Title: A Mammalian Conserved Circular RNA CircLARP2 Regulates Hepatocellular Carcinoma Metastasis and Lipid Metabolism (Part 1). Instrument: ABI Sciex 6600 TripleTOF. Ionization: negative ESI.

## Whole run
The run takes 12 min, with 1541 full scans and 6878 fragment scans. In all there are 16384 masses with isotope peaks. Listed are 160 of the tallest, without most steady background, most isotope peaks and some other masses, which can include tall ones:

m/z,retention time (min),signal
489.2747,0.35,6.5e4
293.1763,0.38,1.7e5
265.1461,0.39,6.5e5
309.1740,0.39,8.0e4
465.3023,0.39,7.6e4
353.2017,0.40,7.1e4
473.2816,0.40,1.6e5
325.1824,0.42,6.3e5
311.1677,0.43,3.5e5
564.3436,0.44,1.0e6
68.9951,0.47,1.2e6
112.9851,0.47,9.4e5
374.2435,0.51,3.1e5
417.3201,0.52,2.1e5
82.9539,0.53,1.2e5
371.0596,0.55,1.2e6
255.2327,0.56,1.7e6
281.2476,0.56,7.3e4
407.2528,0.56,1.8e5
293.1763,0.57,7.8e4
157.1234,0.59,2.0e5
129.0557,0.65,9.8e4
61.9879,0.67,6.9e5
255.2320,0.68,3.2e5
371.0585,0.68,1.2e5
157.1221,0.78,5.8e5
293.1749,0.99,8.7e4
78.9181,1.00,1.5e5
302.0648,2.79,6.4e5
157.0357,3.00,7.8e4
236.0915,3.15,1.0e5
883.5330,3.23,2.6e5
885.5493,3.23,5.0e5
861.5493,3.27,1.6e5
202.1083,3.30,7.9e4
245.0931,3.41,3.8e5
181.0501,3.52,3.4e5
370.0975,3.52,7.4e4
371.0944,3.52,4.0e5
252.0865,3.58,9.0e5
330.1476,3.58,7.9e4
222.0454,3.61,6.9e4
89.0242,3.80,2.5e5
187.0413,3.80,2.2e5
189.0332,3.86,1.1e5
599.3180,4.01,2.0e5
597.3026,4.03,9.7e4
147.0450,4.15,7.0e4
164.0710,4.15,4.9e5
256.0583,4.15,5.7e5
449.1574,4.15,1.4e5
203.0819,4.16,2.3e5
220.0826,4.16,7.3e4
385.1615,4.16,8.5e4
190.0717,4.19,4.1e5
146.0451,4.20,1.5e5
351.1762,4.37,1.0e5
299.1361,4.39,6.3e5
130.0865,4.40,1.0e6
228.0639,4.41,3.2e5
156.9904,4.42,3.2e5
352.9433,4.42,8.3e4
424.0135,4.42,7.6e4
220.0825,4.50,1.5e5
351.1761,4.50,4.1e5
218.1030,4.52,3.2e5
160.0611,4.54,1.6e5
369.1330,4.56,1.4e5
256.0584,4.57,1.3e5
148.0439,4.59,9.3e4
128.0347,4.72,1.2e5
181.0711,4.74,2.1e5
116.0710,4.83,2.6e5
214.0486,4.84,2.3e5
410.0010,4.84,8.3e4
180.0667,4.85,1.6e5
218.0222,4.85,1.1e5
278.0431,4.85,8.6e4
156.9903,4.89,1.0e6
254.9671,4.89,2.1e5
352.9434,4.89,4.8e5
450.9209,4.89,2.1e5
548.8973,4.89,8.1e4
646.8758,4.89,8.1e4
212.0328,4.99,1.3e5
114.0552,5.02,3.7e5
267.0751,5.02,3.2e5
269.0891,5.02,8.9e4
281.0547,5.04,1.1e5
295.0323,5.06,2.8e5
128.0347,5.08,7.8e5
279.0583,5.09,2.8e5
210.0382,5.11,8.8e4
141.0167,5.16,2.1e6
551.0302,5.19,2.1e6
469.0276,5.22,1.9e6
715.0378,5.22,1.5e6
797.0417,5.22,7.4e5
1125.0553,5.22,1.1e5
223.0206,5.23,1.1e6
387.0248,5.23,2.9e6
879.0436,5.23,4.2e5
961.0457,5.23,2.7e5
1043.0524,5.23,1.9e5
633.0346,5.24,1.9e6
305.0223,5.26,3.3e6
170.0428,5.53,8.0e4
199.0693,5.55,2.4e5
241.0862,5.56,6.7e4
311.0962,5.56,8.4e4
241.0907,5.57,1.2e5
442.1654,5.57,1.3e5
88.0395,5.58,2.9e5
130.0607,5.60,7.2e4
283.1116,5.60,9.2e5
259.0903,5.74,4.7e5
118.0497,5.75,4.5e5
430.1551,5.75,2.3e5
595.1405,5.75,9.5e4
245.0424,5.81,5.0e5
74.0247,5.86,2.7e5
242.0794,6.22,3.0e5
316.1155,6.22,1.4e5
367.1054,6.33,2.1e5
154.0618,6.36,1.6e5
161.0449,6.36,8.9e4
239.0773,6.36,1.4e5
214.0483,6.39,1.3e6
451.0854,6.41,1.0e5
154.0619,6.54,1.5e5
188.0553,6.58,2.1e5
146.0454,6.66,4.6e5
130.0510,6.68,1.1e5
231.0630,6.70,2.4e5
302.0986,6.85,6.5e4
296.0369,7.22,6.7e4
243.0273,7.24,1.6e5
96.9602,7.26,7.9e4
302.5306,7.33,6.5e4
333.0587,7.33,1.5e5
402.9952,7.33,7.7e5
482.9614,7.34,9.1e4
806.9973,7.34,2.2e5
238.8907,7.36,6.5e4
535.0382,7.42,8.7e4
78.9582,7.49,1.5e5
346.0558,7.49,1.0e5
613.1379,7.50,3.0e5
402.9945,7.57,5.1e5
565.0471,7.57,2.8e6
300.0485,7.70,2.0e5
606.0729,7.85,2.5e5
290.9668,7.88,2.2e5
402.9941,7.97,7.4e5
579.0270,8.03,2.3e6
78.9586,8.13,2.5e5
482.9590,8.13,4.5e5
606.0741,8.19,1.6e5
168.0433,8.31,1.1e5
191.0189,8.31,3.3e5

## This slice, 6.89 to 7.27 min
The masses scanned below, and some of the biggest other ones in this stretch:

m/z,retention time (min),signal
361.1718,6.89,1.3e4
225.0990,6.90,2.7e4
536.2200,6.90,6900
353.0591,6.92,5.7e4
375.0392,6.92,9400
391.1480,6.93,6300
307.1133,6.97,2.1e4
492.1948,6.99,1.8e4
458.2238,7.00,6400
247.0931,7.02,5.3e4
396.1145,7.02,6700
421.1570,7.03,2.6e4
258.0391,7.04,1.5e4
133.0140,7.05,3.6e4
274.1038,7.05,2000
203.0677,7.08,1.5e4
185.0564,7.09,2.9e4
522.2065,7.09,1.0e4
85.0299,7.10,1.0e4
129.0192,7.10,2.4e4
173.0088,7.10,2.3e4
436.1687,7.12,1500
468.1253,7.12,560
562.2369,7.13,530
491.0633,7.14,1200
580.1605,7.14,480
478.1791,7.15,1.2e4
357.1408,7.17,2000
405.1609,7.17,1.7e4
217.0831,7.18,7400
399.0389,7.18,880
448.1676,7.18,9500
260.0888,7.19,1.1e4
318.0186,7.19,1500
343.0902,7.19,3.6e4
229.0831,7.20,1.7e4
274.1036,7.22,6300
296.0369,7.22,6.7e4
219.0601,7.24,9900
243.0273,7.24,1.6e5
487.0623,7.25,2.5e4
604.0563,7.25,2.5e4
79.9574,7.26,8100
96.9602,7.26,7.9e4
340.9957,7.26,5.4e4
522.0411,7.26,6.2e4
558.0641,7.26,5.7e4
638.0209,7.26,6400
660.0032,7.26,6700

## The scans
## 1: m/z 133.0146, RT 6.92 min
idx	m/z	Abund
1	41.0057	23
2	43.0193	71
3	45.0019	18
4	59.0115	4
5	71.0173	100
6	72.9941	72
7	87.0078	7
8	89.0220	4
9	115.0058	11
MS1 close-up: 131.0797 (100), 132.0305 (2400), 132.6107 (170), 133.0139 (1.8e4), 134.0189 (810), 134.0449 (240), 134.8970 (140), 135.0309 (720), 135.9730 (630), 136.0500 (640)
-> Neutral formula C4H6O5 ([M-H]-); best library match Malic acid, SMILES O=C(O)CC(O)C(=O)O.
Fragment ions:
43.0193: C2H3O- (loss of C2H2O4)
72.9941: C2HO3- (loss of C2H4O2)

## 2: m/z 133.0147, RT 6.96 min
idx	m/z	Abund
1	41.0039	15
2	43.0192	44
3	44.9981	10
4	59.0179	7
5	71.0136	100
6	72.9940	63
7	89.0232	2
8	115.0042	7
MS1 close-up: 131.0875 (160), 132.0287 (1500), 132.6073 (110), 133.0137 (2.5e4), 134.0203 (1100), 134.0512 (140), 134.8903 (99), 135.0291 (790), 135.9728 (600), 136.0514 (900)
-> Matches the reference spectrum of Malic acid. Formula C4H6O5, ion [M-H]-, structure O=C(O)CC(O)C(=O)O.
Fragment ions:
41.0039: C2HO- (loss of C2H4O4)
43.0192: C2H3O- (loss of C2H2O4)
44.9981: CHO2- (loss of C3H4O3)
71.0136: C3H3O2- (loss of CH2O3)
72.9940: C2HO3- (loss of C2H4O2)
89.0232: C3H5O3- (loss of CO2)
115.0042: C4H3O4- (loss of H2O)

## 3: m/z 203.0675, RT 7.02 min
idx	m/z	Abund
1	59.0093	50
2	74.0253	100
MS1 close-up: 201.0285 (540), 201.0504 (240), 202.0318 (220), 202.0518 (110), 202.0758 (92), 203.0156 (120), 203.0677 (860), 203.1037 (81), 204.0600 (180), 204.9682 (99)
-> Tentatively NC(CCC(=O)O)C(=O)NCC(=O)O or a related isomer (C7H12N2O5, [M-H]-). Class: Carboxylic acids and derivatives. This scan alone may not settle the call.
Fragment ions:
74.0253: C2H4NO2-

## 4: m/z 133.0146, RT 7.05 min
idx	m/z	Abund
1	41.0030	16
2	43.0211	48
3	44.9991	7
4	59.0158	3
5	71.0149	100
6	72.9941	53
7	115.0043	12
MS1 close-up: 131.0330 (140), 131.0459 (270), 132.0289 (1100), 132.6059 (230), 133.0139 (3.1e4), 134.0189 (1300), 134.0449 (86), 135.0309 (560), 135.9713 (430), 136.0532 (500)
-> C4H6O5, seen as [M-H]-. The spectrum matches Malic acid, O=C(O)CC(O)C(=O)O (MSI level 2).
Fragment ions:
41.0030: C2HO- (loss of C2H4O4)
44.9991: CHO2- (loss of C3H4O3)
71.0149: C3H3O2- (loss of CH2O3)
72.9941: C2HO3- (loss of C2H4O2)
115.0043: C4H3O4- (loss of H2O)

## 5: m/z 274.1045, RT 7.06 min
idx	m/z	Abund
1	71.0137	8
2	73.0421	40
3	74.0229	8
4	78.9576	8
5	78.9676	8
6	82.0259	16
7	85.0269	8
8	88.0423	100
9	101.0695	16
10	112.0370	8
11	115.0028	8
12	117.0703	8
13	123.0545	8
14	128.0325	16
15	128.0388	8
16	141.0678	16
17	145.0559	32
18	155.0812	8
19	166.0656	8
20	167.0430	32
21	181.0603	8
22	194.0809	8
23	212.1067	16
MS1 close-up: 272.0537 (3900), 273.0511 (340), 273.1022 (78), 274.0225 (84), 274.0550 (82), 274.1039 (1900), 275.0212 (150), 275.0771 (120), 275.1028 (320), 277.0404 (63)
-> Ion formula probably C10H16N3O6-. This scan alone may not settle the call. Some main peaks are unassigned, so the spectrum may be mixed.

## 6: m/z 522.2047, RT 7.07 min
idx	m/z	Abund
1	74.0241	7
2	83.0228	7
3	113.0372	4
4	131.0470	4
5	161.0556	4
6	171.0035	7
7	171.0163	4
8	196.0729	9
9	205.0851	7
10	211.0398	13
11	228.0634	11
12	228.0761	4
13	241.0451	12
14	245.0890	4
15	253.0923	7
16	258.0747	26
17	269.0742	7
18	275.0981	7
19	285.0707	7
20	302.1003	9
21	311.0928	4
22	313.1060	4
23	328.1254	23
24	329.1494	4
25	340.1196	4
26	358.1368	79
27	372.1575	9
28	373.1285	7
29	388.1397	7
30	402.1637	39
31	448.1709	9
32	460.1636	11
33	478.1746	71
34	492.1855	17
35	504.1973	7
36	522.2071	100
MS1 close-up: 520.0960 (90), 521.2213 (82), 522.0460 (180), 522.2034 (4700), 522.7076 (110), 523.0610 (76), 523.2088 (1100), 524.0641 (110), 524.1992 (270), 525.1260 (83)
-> Candidate ion formulas, none certain: C31H28N3O5- 0.28. Small ions: 74.0241 C2H4NO2-.

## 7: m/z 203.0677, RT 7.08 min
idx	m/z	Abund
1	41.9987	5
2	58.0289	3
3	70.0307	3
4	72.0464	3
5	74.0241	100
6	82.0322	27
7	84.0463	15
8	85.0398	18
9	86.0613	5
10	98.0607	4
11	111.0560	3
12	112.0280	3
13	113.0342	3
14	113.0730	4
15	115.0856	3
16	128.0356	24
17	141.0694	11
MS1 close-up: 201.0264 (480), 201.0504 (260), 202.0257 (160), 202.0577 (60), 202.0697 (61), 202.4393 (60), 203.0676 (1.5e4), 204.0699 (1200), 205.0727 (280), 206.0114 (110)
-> The ion is C7H11N2O5-.
Fragment ions:
41.9987: CNO-
74.0241: C2H4NO2-
84.0463: C4H6NO-
85.0398: C3H5N2O-
86.0613: C4H8NO-
98.0607: C5H8NO-
113.0730: C5H9N2O- (loss of C2H2O4)
128.0356: C5H6NO3- (loss of C2H5NO2)

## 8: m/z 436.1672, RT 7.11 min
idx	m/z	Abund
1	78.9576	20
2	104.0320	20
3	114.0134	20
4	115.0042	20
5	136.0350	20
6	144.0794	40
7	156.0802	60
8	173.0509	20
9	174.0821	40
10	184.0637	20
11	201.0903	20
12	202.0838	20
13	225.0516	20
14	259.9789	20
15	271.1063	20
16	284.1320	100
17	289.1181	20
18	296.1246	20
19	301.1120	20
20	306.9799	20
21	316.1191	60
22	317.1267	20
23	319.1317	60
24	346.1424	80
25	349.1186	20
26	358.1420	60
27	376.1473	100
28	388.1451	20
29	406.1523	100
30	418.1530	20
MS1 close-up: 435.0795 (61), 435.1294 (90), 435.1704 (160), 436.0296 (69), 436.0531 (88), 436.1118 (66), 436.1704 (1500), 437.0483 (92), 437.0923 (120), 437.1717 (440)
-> Neutral losses: C2H4O2 to 376.1473. Small ions: 115.0042 C4H3O4-.

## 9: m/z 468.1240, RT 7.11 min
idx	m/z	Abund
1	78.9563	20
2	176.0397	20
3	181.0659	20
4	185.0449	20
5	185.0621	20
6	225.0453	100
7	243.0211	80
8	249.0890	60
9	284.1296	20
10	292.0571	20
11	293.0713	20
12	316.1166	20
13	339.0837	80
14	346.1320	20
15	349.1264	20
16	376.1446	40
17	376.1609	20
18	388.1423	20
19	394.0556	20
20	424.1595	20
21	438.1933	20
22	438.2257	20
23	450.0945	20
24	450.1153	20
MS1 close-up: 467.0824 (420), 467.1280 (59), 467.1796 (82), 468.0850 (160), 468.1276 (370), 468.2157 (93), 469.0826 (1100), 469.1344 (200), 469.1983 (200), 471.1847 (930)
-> Neutral losses: C5H7NO3 to 339.0837. The spectrum may be mixed.

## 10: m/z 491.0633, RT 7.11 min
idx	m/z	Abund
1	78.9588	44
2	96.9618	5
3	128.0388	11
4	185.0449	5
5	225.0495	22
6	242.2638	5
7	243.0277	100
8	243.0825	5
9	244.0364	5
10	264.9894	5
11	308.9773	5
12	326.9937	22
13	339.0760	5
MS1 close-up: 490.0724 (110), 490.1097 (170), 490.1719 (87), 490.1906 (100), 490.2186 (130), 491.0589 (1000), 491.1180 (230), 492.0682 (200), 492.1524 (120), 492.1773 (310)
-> Candidate ion formulas, none certain: C12H21N4O13P2- 0.12.

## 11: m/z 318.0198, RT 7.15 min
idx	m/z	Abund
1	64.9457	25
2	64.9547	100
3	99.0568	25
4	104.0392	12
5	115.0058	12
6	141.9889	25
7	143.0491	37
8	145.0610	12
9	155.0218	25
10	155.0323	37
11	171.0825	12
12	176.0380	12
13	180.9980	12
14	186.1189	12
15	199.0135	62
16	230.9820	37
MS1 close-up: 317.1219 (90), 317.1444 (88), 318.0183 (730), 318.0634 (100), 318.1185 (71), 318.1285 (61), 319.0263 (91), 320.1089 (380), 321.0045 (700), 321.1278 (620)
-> The ion is C8H13N3NaO5S2-. Another ion of the same compound would help confirm this.
Fragment ions:
99.0568: C4H7N2O-
141.9889: C3N3O4-
145.0610: C5H9N2O3-
176.0380: C6H10NO3S-

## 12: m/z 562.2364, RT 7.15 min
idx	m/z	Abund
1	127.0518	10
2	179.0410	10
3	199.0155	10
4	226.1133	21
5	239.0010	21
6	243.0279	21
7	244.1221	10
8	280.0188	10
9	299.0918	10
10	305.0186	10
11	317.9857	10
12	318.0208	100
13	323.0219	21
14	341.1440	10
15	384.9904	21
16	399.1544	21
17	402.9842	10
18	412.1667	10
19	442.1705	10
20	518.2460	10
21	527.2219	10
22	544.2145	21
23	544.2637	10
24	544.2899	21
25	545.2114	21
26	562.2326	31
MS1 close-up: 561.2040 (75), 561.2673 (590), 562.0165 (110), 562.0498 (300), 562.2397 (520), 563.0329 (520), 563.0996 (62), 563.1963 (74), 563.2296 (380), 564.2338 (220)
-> Not annotated. The spectrum may be mixed.

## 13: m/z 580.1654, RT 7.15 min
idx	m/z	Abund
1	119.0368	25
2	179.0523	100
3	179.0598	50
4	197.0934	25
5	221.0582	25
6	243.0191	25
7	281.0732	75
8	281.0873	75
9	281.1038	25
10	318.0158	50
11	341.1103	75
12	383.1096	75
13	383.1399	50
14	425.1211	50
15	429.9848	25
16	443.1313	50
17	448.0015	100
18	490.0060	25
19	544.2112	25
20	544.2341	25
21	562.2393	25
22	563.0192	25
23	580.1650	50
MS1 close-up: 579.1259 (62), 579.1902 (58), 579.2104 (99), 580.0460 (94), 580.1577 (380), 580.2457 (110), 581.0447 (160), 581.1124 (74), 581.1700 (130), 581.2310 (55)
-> Likely formula C20H35NO16 ([M+Cl]-, ion C20H35ClNO16-). This scan alone may not settle the call.
Candidates for C20H35NO16 [M+Cl]-, with the chance of each:
alpha-Man-(1->3)-Man-(1->4)-GlcNAc, CC(=O)NC1C(O)OC(CO)C(OC2OC(CO)C(O)C(OC3OC(CO)C(O)C(O)C3O)C2O)C1O (0.09)
CC(=O)NC1C(O)OC(CO)C(OC2OC(C(O)CO)C(O)C2OC2OC(CO)C(O)C(O)C2O)C1O (0.04)
CC(=O)NC1C(O)OC(CO)C(OC2OC(CO)C(O)C(O)C2OC2OC(CO)C(O)C(O)C2O)C1O (0.03)
not listed (0.84)
Fragment ions:
197.0934: C8H18ClO3-
221.0582: C9H14ClO4-
281.0732: C18H14ClO-
281.0873: C10H17O9-
281.1038: C14H17O6-
318.0158: C15H9ClNO5-
341.1103: C12H21O11-
383.1096: C15H24ClO9-
425.1211: C17H26ClO10-
443.1313: C17H28ClO11-
580.1650: C20H35ClNO16- precursor

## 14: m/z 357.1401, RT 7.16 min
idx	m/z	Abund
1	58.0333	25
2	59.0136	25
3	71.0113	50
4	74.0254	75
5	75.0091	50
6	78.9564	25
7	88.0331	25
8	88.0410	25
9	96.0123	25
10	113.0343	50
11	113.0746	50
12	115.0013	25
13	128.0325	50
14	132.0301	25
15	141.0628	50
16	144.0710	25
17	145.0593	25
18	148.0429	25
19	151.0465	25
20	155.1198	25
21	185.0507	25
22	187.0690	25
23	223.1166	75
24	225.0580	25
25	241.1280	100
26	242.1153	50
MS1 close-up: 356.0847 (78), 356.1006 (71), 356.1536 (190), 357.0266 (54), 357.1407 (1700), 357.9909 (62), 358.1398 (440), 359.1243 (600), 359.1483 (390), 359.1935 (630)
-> Small ions: 113.0343 C4H5N2O2-, 88.0410 C3H6NO2-, 75.0091 C2H3O3-, 74.0254 C2H4NO2-, 59.0136 C2H3O2-. Possible markers: 74.0254 (glycinate).

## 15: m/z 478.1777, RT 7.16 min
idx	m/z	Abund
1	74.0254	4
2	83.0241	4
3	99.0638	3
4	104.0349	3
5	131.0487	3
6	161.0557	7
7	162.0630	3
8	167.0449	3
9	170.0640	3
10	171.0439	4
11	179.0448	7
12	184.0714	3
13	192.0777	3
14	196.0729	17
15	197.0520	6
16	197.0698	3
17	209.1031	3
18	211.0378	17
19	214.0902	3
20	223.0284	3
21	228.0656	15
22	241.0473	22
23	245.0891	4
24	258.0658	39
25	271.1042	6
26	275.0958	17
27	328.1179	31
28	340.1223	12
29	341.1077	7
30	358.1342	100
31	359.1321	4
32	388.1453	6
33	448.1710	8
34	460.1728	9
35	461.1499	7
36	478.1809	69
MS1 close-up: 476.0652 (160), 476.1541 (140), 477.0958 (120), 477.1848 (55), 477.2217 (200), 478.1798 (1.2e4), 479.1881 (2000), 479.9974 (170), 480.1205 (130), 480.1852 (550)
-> Likely formula C17H29N5O11 ([M-H]-, ion C17H28N5O11-).
Fragment ions:
74.0254: C2H4NO2-
83.0241: C3H3N2O-
161.0557: C5H9N2O4-
196.0729: C8H10N3O3-
211.0378: C8H7N2O5-
228.0656: C13H10NO3-
241.0473: C9H9N2O6-
275.0958: C8H19O10-
340.1223: C12H22NO10-
388.1453: C14H22N5O8- (loss of C3H6O3)
448.1710: C16H26N5O10- (loss of CH2O)
460.1728: C17H26N5O10- (loss of H2O)
461.1499: C17H25N4O11- (loss of NH3)
478.1809: C17H28N5O11- precursor

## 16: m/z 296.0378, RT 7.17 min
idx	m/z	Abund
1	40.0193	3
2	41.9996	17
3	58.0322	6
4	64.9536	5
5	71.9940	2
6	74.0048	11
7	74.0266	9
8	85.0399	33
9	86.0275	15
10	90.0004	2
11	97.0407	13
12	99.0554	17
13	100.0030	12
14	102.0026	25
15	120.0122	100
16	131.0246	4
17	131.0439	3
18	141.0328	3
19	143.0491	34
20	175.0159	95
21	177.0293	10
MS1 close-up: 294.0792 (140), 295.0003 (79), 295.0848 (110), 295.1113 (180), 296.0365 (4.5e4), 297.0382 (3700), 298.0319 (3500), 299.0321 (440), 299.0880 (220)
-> [M-H]- of C8H15N3O5S2. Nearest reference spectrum Cystinylglycine, C(N)(CSSCC(N)C(=O)NCC(=O)O)C(=O)O; the fit is partial, so an isomer is as likely.
Fragment ions:
85.0399: C3H5N2O-
97.0407: C4H5N2O-
100.0030: C3H2NO3-
102.0026: C3H4NOS-
120.0122: C3H6NO2S-
177.0293: C8H5N2O3-

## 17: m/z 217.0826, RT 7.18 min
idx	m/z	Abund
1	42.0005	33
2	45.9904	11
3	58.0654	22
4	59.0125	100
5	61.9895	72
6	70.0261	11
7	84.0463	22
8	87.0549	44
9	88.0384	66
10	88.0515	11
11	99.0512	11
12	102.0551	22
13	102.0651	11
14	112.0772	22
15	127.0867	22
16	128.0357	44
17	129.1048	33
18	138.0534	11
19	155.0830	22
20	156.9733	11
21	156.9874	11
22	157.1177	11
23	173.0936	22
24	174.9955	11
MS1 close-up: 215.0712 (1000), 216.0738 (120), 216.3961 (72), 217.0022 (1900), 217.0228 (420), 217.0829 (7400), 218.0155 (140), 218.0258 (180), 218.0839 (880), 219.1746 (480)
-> The ion is C8H13N2O5-.
Fragment ions:
58.0654: C3H8N-
59.0125: C2H3O2-
84.0463: C4H6NO-
87.0549: C3H7N2O-
102.0551: C4H8NO2-
112.0772: C6H10NO-
127.0867: C6H11N2O- (loss of C2H2O4)
128.0357: C5H6NO3- (loss of C3H7NO2)
129.1048: C6H13N2O- (loss of C2O4)
155.0830: C7H11N2O2- (loss of CH2O3)
173.0936: C7H13N2O3- (loss of CO2)

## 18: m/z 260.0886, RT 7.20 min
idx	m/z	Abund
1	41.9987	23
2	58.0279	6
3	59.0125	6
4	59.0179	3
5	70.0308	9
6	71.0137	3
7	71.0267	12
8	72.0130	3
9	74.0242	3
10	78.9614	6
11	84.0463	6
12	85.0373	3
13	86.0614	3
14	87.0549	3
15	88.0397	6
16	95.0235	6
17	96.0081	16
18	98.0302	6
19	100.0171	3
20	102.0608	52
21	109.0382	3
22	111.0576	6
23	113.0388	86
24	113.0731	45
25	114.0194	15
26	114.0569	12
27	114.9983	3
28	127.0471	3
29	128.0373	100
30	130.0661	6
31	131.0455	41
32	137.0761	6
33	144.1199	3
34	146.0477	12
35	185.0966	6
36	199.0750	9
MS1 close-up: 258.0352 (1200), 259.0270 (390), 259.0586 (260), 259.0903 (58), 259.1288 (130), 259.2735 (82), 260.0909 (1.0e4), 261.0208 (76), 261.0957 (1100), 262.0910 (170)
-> The ion is C9H14N3O6-.
Fragment ions:
41.9987: CNO-
70.0308: C3H4NO-
84.0463: C4H6NO-
88.0397: C3H6NO2-
95.0235: C4H3N2O-
96.0081: C4H2NO2-
111.0576: C5H7N2O-
113.0731: C5H9N2O-
114.0194: C4H4NO3-
114.0569: C5H8NO2-
131.0455: C4H7N2O3-

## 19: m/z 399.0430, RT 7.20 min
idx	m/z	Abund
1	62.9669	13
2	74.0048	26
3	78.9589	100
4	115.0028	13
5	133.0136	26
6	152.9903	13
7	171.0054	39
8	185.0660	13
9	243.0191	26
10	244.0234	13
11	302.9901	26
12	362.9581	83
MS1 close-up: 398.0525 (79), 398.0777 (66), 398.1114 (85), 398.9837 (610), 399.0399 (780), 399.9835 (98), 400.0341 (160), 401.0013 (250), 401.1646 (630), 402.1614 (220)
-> [M-H]- of C9H22O13P2; best candidate, uncertain: bis(glycerophospho)glycerol, O=P(O)(OCC(O)CO)OCC(O)COP(=O)(O)OCC(O)CO. This scan alone may not settle the call.
Candidates for C9H22O13P2 [M-H]-, with the chance of each:
bis(glycerophospho)glycerol, O=P(O)(OCC(O)CO)OCC(O)COP(=O)(O)OCC(O)CO (0.61)
O=P(O)(OCC(O)CO)OP(=O)(OCC(O)CO)OCC(O)CO (0.05)
not listed (0.34)
Fragment ions:
78.9589: O3P-
115.0028: C4H3O4-
133.0136: C4H5O5-
171.0054: C3H8O6P-
243.0191: C6H13O6P2-
302.9901: C3H13O12P2- (loss of C6H8O)

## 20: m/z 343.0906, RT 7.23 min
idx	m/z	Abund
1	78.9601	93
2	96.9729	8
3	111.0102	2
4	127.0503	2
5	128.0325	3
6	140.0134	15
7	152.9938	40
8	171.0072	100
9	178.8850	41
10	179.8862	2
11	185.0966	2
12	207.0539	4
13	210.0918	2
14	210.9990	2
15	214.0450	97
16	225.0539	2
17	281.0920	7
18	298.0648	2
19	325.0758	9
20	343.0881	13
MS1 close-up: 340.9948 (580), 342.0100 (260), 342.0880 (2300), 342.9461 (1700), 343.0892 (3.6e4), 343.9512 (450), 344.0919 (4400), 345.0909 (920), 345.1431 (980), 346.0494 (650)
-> Likely formula C10H21N2O9P ([M-H]-, ion C10H20N2O9P-). This scan alone may not settle the call.
Candidates for C10H21N2O9P [M-H]-, with the chance of each:
NC(CCC(=O)NCCOP(=O)(O)OCC(O)CO)C(=O)O (in silico) (0.18)
NC(=O)CCC(NCCOP(=O)(O)OCC(O)CO)C(=O)O (in silico) (0.03)
not listed (0.79)
Fragment ions:
78.9601: O3P-
281.0920: C9H18N2O6P- (loss of CH2O3)
343.0881: C10H20N2O9P- precursor

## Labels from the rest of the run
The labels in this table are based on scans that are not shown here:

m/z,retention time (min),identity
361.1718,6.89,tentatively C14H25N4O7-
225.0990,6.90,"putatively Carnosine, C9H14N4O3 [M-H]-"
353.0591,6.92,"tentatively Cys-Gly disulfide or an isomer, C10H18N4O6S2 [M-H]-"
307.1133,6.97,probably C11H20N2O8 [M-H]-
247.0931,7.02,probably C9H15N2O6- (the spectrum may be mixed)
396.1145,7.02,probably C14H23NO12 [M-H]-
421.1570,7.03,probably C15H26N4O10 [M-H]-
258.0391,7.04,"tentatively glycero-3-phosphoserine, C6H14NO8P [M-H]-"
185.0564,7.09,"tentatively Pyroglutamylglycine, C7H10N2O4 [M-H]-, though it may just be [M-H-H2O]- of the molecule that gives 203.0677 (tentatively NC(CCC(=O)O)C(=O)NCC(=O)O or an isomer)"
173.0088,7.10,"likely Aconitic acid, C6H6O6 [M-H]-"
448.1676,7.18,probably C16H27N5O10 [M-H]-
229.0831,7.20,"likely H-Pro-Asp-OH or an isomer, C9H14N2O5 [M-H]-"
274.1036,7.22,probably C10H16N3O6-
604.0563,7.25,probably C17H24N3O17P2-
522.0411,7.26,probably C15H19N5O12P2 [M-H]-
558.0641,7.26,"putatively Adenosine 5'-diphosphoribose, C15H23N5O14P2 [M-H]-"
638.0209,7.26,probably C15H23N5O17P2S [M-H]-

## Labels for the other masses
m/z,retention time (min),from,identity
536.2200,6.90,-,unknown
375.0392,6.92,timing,probably [M+Na-2H]- of the molecule that gives 353.0591 (tentatively Cys-Gly disulfide or an isomer)
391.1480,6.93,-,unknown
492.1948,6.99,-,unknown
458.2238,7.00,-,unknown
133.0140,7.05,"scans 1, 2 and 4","putatively Malic acid, C4H6O5 [M-H]-"
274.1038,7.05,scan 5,tentatively C10H16N3O6- (the spectrum may be mixed)
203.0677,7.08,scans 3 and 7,"tentatively NC(CCC(=O)O)C(=O)NCC(=O)O or an isomer, C7H12N2O5 [M-H]-"
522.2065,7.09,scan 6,unknown
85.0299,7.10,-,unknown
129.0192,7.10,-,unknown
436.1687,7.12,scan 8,unknown
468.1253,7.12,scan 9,unknown
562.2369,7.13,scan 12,unknown
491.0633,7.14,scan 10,unknown
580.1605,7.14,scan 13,probably C20H35NO16 [M+Cl]-
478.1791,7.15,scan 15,probably C17H29N5O11 [M-H]-
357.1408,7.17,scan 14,unknown
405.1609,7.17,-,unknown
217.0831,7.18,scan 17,C8H13N2O5-
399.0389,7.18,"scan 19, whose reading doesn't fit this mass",unknown
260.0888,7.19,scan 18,C9H14N3O6-
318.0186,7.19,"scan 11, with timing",probably [M+Na-2H]- of the molecule that gives 296.0369 (tentatively Cystinylglycine or an isomer)
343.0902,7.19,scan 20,probably C10H21N2O9P [M-H]-
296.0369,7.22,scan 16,"tentatively Cystinylglycine or an isomer, C8H15N3O5S2 [M-H]-"
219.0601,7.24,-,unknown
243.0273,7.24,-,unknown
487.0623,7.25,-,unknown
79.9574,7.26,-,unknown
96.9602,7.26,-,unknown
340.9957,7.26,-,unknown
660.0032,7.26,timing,probably [M+Na-2H]- of the molecule that gives 638.0209 (C15H23N5O17P2S)

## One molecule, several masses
- At 6.92 min, 2 masses probably come from one molecule, tentatively Cys-Gly disulfide or an isomer (C10H18N4O6S2): 353.0591 [M-H]- and 375.0392 [M+Na-2H]-.
- At 7.22 min, 2 masses probably come from one molecule, tentatively Cystinylglycine or an isomer (C8H15N3O5S2): 296.0369 [M-H]- and 318.0186 [M+Na-2H]-.
- At 7.26 min, 2 masses probably come from one molecule, C15H23N5O17P2S: 638.0209 [M-H]- and 660.0032 [M+Na-2H]-.